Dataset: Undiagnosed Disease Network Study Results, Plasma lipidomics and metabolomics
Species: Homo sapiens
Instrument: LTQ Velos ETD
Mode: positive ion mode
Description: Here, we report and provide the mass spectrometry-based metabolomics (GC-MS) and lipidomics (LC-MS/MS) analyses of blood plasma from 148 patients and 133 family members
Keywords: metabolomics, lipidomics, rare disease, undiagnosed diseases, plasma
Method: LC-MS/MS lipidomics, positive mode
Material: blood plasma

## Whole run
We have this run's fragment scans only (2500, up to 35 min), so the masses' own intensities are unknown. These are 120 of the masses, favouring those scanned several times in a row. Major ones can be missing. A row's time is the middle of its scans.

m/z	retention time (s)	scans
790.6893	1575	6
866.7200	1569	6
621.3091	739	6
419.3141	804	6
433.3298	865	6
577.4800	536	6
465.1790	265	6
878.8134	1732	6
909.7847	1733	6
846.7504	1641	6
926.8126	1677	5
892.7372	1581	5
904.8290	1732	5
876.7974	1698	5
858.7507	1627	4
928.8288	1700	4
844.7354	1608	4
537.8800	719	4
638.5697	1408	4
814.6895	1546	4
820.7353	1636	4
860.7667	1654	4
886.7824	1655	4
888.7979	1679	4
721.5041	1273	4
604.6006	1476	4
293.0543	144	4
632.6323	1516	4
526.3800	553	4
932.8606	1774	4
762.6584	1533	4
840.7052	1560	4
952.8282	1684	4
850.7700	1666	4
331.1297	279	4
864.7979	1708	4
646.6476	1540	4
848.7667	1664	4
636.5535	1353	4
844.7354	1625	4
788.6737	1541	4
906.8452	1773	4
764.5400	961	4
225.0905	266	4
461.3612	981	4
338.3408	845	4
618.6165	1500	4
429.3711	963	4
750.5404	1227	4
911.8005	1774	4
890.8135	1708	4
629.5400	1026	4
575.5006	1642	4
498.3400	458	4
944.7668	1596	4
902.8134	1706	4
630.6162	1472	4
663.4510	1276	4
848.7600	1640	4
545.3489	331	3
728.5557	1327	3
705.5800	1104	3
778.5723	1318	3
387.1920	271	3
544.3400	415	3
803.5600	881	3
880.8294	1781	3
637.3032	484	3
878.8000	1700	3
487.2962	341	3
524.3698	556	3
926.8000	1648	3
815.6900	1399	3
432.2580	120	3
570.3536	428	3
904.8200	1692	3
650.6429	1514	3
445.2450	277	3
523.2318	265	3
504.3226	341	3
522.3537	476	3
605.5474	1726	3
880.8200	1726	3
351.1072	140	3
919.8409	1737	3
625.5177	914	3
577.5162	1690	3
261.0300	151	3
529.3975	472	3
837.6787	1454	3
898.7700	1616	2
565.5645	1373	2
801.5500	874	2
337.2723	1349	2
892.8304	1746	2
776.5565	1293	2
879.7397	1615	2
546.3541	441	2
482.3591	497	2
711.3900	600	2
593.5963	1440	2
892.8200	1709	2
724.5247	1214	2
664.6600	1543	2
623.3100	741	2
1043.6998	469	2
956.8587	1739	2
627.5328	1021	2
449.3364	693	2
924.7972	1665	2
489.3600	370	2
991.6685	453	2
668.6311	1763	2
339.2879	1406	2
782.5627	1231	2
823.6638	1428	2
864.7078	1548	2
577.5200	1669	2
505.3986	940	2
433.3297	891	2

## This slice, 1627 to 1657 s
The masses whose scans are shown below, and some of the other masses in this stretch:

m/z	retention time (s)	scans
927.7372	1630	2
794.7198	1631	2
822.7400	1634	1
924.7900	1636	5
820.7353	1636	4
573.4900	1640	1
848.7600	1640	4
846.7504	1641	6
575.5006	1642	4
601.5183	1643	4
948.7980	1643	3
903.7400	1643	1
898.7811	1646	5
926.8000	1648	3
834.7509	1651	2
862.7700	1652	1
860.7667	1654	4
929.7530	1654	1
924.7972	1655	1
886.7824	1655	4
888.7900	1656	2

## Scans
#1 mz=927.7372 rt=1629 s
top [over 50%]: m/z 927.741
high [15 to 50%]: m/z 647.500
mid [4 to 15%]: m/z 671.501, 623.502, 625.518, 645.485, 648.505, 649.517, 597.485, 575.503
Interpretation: Tentative composition C59H100NaO6+.
Fragment ions:
  927.741: C59H100NaO6+ precursor
  671.501: C43H68NaO4+
  625.518: C41H69O4+
  575.503: C37H67O4+

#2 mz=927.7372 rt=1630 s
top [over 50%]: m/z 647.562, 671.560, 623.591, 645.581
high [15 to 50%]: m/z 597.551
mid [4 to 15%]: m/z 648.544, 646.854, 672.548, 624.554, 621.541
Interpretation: Likely formula C59H100O6 ([M+Na]+, ion C59H100NaO6+). A better scan would help confirm this.
Fragment ions:
  671.560: C43H75O5+
  647.562: C41H75O5+

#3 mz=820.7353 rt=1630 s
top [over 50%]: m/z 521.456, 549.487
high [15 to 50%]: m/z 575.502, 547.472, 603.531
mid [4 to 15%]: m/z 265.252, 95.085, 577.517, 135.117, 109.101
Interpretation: triacylglycerol; TG 48:2; C51H94O6; [M+NH4]+.
Fragment ions:
  603.531: C39H71O4+
  577.517: C37H69O4+
  575.502: C37H67O4+
  549.487: C35H65O4+
  547.472: C35H63O4+
  521.456: C33H61O4+
  265.252: C18H33O+
  135.117: C10H15+
  109.101: C8H13+
  95.085: C7H11+

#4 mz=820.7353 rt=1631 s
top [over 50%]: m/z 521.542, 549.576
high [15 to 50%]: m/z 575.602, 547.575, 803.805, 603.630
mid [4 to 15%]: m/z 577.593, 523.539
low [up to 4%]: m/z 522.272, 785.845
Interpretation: The ion is C51H98NO6+. A better scan would help confirm this.

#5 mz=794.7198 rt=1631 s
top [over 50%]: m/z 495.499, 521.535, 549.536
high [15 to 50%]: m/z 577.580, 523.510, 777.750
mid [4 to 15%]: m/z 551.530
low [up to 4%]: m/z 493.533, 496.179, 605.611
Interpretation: The ion is C49H96NO6+. A better scan would help confirm this.

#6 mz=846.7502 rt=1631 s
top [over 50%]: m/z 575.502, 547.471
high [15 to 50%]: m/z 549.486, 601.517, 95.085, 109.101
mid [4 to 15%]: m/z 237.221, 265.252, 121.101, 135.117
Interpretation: [M+NH4]+ of TG 50:3, C53H96O6 (rule-based lipid annotation). Only the total of carbons and double bonds is known.
Fragment ions:
  601.517: C39H69O4+
  575.502: C37H67O4+
  549.486: C35H65O4+
  547.471: C35H63O4+
  265.252: C18H33O+
  237.221: C16H29O+
  135.117: C10H15+
  121.101: C9H13+
  109.101: C8H13+
  95.085: C7H11+

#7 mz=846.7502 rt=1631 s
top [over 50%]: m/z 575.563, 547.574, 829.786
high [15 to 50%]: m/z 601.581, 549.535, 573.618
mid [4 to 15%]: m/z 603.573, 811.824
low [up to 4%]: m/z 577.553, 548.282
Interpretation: The ion is C53H100NO6+. A better scan would help confirm this.

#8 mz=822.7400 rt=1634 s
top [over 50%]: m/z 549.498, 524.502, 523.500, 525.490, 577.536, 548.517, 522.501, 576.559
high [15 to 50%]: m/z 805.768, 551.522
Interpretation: Tentative composition C51H98NO6+. What was isolated is the M+2 isotope of that ion.

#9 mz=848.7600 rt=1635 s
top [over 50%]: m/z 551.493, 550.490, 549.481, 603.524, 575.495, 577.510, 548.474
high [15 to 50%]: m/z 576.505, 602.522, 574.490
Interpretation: The ion is C53H100NO6+. What was isolated is the M+2 isotope of that ion.

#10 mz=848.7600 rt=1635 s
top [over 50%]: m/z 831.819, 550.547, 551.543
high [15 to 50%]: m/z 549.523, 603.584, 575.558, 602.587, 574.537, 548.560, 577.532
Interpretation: Tentative composition C53H100NO6+. What was isolated is the M+2 isotope of that ion.

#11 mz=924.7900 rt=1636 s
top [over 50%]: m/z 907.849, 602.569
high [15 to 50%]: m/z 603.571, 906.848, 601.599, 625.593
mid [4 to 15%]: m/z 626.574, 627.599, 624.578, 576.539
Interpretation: The ion is C59H104NO6+. What was isolated is the M+2 isotope of that ion.

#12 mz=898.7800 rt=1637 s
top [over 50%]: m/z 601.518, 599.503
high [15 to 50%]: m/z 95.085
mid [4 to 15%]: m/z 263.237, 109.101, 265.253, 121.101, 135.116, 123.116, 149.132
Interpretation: triacylglycerol; TG 54:5; C57H100O6; [M+NH4]+.
Fragment ions:
  601.518: C39H69O4+
  599.503: C39H67O4+
  265.253: C18H33O+
  263.237: C18H31O+
  149.132: C11H17+
  135.116: C10H15+
  123.116: C9H15+
  121.101: C9H13+
  109.101: C8H13+
  95.085: C7H11+

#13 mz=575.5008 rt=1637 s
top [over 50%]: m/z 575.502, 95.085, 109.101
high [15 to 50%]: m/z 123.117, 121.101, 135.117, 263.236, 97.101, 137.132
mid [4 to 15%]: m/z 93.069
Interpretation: The ion is C37H67O4+.
Fragment ions:
  575.502: C37H67O4+ precursor
  263.236: C18H31O+
  137.132: C10H17+
  135.117: C10H15+
  123.117: C9H15+
  121.101: C9H13+
  109.101: C8H13+
  97.101: C7H13+
  95.085: C7H11+
  93.069: C7H9+

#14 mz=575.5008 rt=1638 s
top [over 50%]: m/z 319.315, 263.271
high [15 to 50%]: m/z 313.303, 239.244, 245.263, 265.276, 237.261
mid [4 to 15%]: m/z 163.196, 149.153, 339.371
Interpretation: The ion is C37H67O4+. A better scan would help confirm this.

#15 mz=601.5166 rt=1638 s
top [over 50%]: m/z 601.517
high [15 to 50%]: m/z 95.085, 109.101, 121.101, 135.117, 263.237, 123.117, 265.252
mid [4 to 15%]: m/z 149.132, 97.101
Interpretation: Tentative composition C39H69O4+.
Fragment ions:
  601.517: C39H69O4+ precursor
  265.252: C18H33O+
  263.237: C18H31O+
  149.132: C11H17+
  135.117: C10H15+
  123.117: C9H15+
  121.101: C9H13+
  109.101: C8H13+
  97.101: C7H13+
  95.085: C7H11+

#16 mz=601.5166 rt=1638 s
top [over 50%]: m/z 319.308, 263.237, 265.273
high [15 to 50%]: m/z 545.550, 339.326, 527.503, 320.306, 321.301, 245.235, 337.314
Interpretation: Tentative composition C39H69O4+.

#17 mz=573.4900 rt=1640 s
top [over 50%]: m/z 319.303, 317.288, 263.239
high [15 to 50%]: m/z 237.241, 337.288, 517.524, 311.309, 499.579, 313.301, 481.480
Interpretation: Tentative composition C34H69O4S+. A better scan would help confirm this.

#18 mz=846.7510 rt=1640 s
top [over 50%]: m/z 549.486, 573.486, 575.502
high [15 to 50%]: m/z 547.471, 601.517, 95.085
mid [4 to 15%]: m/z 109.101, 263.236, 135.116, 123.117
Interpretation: Lipid: TG 50:3 (C53H96O6, [M+NH4]+). Sum composition; the individual chains are not resolved.
Fragment ions:
  601.517: C39H69O4+
  575.502: C37H67O4+
  573.486: C37H65O4+
  549.486: C35H65O4+
  547.471: C35H63O4+
  263.236: C18H31O+
  135.116: C10H15+
  123.117: C9H15+
  109.101: C8H13+
  95.085: C7H11+

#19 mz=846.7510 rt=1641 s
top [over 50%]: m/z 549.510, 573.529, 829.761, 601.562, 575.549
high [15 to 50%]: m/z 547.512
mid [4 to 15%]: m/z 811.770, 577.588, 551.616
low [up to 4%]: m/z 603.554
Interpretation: Tentative composition C53H100NO6+.

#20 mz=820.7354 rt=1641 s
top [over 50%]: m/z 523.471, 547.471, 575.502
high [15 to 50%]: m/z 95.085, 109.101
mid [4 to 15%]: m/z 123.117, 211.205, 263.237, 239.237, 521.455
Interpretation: Lipid: TG 48:2 (C51H94O6, [M+NH4]+). Only the total of carbons and double bonds is known.
Fragment ions:
  575.502: C37H67O4+
  547.471: C35H63O4+
  523.471: C33H63O4+
  521.455: C33H61O4+
  263.237: C18H31O+
  239.237: C16H31O+
  211.205: C14H27O+
  123.117: C9H15+
  109.101: C8H13+
  95.085: C7H11+

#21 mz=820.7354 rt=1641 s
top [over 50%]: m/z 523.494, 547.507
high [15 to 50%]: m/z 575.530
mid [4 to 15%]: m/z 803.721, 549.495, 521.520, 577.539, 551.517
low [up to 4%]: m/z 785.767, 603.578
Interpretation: The ion is C51H98NO6+. A better scan would help confirm this.
Fragment ions:
  547.507: C36H67O3+

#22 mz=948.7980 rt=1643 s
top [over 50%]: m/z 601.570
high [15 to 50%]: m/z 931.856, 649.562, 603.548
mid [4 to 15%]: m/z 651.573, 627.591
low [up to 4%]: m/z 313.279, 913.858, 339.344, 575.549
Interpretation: Likely formula C61H102O6 ([M+NH4]+, ion C61H106NO6+). Likely class: Glycerolipids.
Fragment ions:
  649.562: C40H75NO5+•
  627.591: C39H79O5+
  603.548: C43H71O+
  601.570: C44H73+

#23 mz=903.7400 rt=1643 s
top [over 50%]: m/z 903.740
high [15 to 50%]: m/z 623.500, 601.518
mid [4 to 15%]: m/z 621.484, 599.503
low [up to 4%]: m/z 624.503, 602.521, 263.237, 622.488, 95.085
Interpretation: Appears at about the same time as scan 12, and together they fit one molecule, C57H100O6, as [M+NH4]+ there and [M+Na]+ here. So this ion is probably C57H100NaO6+.
Fragment ions:
  903.740: C57H100NaO6+ precursor
  599.503: C39H67O4+
  263.237: C18H31O+
  95.085: C7H11+

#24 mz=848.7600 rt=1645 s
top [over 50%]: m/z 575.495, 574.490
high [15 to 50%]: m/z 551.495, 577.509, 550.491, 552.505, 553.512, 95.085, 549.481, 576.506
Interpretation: The ion is C53H100NO6+. What was isolated is the M+2 isotope of that ion.

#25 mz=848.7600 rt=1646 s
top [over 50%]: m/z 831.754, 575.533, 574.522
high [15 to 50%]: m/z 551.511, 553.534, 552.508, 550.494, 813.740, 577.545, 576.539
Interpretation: Tentative composition C53H100NO6+. What was isolated is the M+2 isotope of that ion.

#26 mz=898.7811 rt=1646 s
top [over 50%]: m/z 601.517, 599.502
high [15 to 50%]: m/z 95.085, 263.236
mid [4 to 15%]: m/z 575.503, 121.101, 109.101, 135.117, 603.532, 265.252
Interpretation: triacylglycerol; TG 54:5; C57H100O6; [M+NH4]+. Only the total of carbons and double bonds is known.
Fragment ions:
  603.532: C39H71O4+
  601.517: C39H69O4+
  599.502: C39H67O4+
  575.503: C37H67O4+
  265.252: C18H33O+
  263.236: C18H31O+
  135.117: C10H15+
  121.101: C9H13+
  109.101: C8H13+
  95.085: C7H11+

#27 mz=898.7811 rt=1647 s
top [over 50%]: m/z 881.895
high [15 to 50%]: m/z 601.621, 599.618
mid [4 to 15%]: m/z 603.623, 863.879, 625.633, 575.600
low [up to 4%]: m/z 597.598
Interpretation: The ion is C57H104NO6+. A better scan would help confirm this. Some main peaks are unassigned, so the spectrum may be mixed.

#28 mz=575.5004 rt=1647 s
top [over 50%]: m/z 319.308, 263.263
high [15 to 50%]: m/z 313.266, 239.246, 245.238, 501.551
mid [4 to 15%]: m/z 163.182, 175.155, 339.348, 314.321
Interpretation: The ion is C37H67O4+. A better scan would help confirm this.

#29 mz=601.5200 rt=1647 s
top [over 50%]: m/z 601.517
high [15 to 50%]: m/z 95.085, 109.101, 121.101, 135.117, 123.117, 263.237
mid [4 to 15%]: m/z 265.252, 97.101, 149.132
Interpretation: Likely formula C39H70O5 ([M+H-H2O]+, ion C39H69O4+).
Fragment ions:
  601.517: C39H69O4+ precursor
  265.252: C18H33O+
  263.237: C18H31O+
  149.132: C11H17+
  135.117: C10H15+
  123.117: C9H15+
  121.101: C9H13+
  109.101: C8H13+
  97.101: C7H13+
  95.085: C7H11+

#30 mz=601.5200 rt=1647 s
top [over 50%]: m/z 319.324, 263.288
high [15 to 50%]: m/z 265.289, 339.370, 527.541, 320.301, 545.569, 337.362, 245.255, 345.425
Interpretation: Tentative composition C39H69O4+. A better scan would help confirm this.

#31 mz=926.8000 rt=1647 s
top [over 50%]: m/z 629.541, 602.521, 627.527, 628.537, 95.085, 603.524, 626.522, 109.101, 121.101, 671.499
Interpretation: The ion is C59H106NO6+. What was isolated is the M+2 isotope of that ion.

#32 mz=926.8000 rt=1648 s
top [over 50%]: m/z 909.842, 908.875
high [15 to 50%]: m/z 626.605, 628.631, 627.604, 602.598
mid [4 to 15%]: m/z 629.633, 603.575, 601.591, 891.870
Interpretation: Tentative composition C59H106NO6+. What was isolated is the M+2 isotope of that ion.

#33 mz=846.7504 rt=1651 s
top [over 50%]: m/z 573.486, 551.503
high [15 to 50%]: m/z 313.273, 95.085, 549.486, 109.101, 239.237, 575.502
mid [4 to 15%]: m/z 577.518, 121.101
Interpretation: triacylglycerol; TG 50:3; C53H96O6; [M+NH4]+. Only the total of carbons and double bonds is known.
Fragment ions:
  577.518: C37H69O4+
  575.502: C37H67O4+
  573.486: C37H65O4+
  551.503: C35H67O4+
  549.486: C35H65O4+
  313.273: C19H37O3+
  239.237: C16H31O+
  121.101: C9H13+
  109.101: C8H13+
  95.085: C7H11+

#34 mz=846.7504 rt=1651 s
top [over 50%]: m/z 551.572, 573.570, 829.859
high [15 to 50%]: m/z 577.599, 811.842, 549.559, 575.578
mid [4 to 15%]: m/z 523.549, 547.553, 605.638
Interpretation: The ion is C53H100NO6+. A better scan would help confirm this.

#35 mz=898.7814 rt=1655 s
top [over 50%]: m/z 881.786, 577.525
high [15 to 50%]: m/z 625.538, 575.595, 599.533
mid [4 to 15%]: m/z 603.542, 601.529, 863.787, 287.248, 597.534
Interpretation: The ion is C57H104NO6+.

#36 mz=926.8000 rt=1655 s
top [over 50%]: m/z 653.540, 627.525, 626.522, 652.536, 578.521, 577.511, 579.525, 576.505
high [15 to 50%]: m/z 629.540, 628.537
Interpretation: The ion is C59H106NO6+. What was isolated is the M+2 isotope of that ion.

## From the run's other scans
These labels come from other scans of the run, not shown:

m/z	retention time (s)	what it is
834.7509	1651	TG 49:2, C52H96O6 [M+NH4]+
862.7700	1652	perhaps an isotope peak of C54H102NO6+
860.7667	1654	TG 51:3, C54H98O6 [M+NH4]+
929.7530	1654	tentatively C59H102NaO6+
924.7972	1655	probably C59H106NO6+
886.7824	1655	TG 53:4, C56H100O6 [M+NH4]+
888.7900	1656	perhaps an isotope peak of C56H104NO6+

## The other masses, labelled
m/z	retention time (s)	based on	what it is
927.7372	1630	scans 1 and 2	probably C59H100O6 [M+Na]+
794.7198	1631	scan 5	probably C49H96NO6+
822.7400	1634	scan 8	perhaps an isotope peak of C51H98NO6+
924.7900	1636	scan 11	perhaps an isotope peak of C59H104NO6+
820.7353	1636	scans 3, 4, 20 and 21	TG 48:2, C51H94O6 [M+NH4]+
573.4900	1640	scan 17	tentatively C34H69O4S+
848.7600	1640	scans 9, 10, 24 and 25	perhaps an isotope peak of C53H100NO6+
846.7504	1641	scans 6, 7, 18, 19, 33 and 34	TG 50:3, C53H96O6 [M+NH4]+
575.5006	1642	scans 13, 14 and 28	C37H67O4+
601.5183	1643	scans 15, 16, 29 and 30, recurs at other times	probably C39H70O5 [M+H-H2O]+ (perhaps background, or a peak's tail)
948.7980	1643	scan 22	probably C61H102O6 [M+NH4]+
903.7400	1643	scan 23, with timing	probably [M+Na]+ of the molecule that gives 898.7811 (TG 54:5)
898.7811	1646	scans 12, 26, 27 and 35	TG 54:5, C57H100O6 [M+NH4]+
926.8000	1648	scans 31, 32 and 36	perhaps an isotope peak of C59H106NO6+

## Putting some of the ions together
- At 1646 s, 2 masses probably come from one molecule, TG 54:5 (C57H100O6): 898.7811 [M+NH4]+ and 903.7400 [M+Na]+.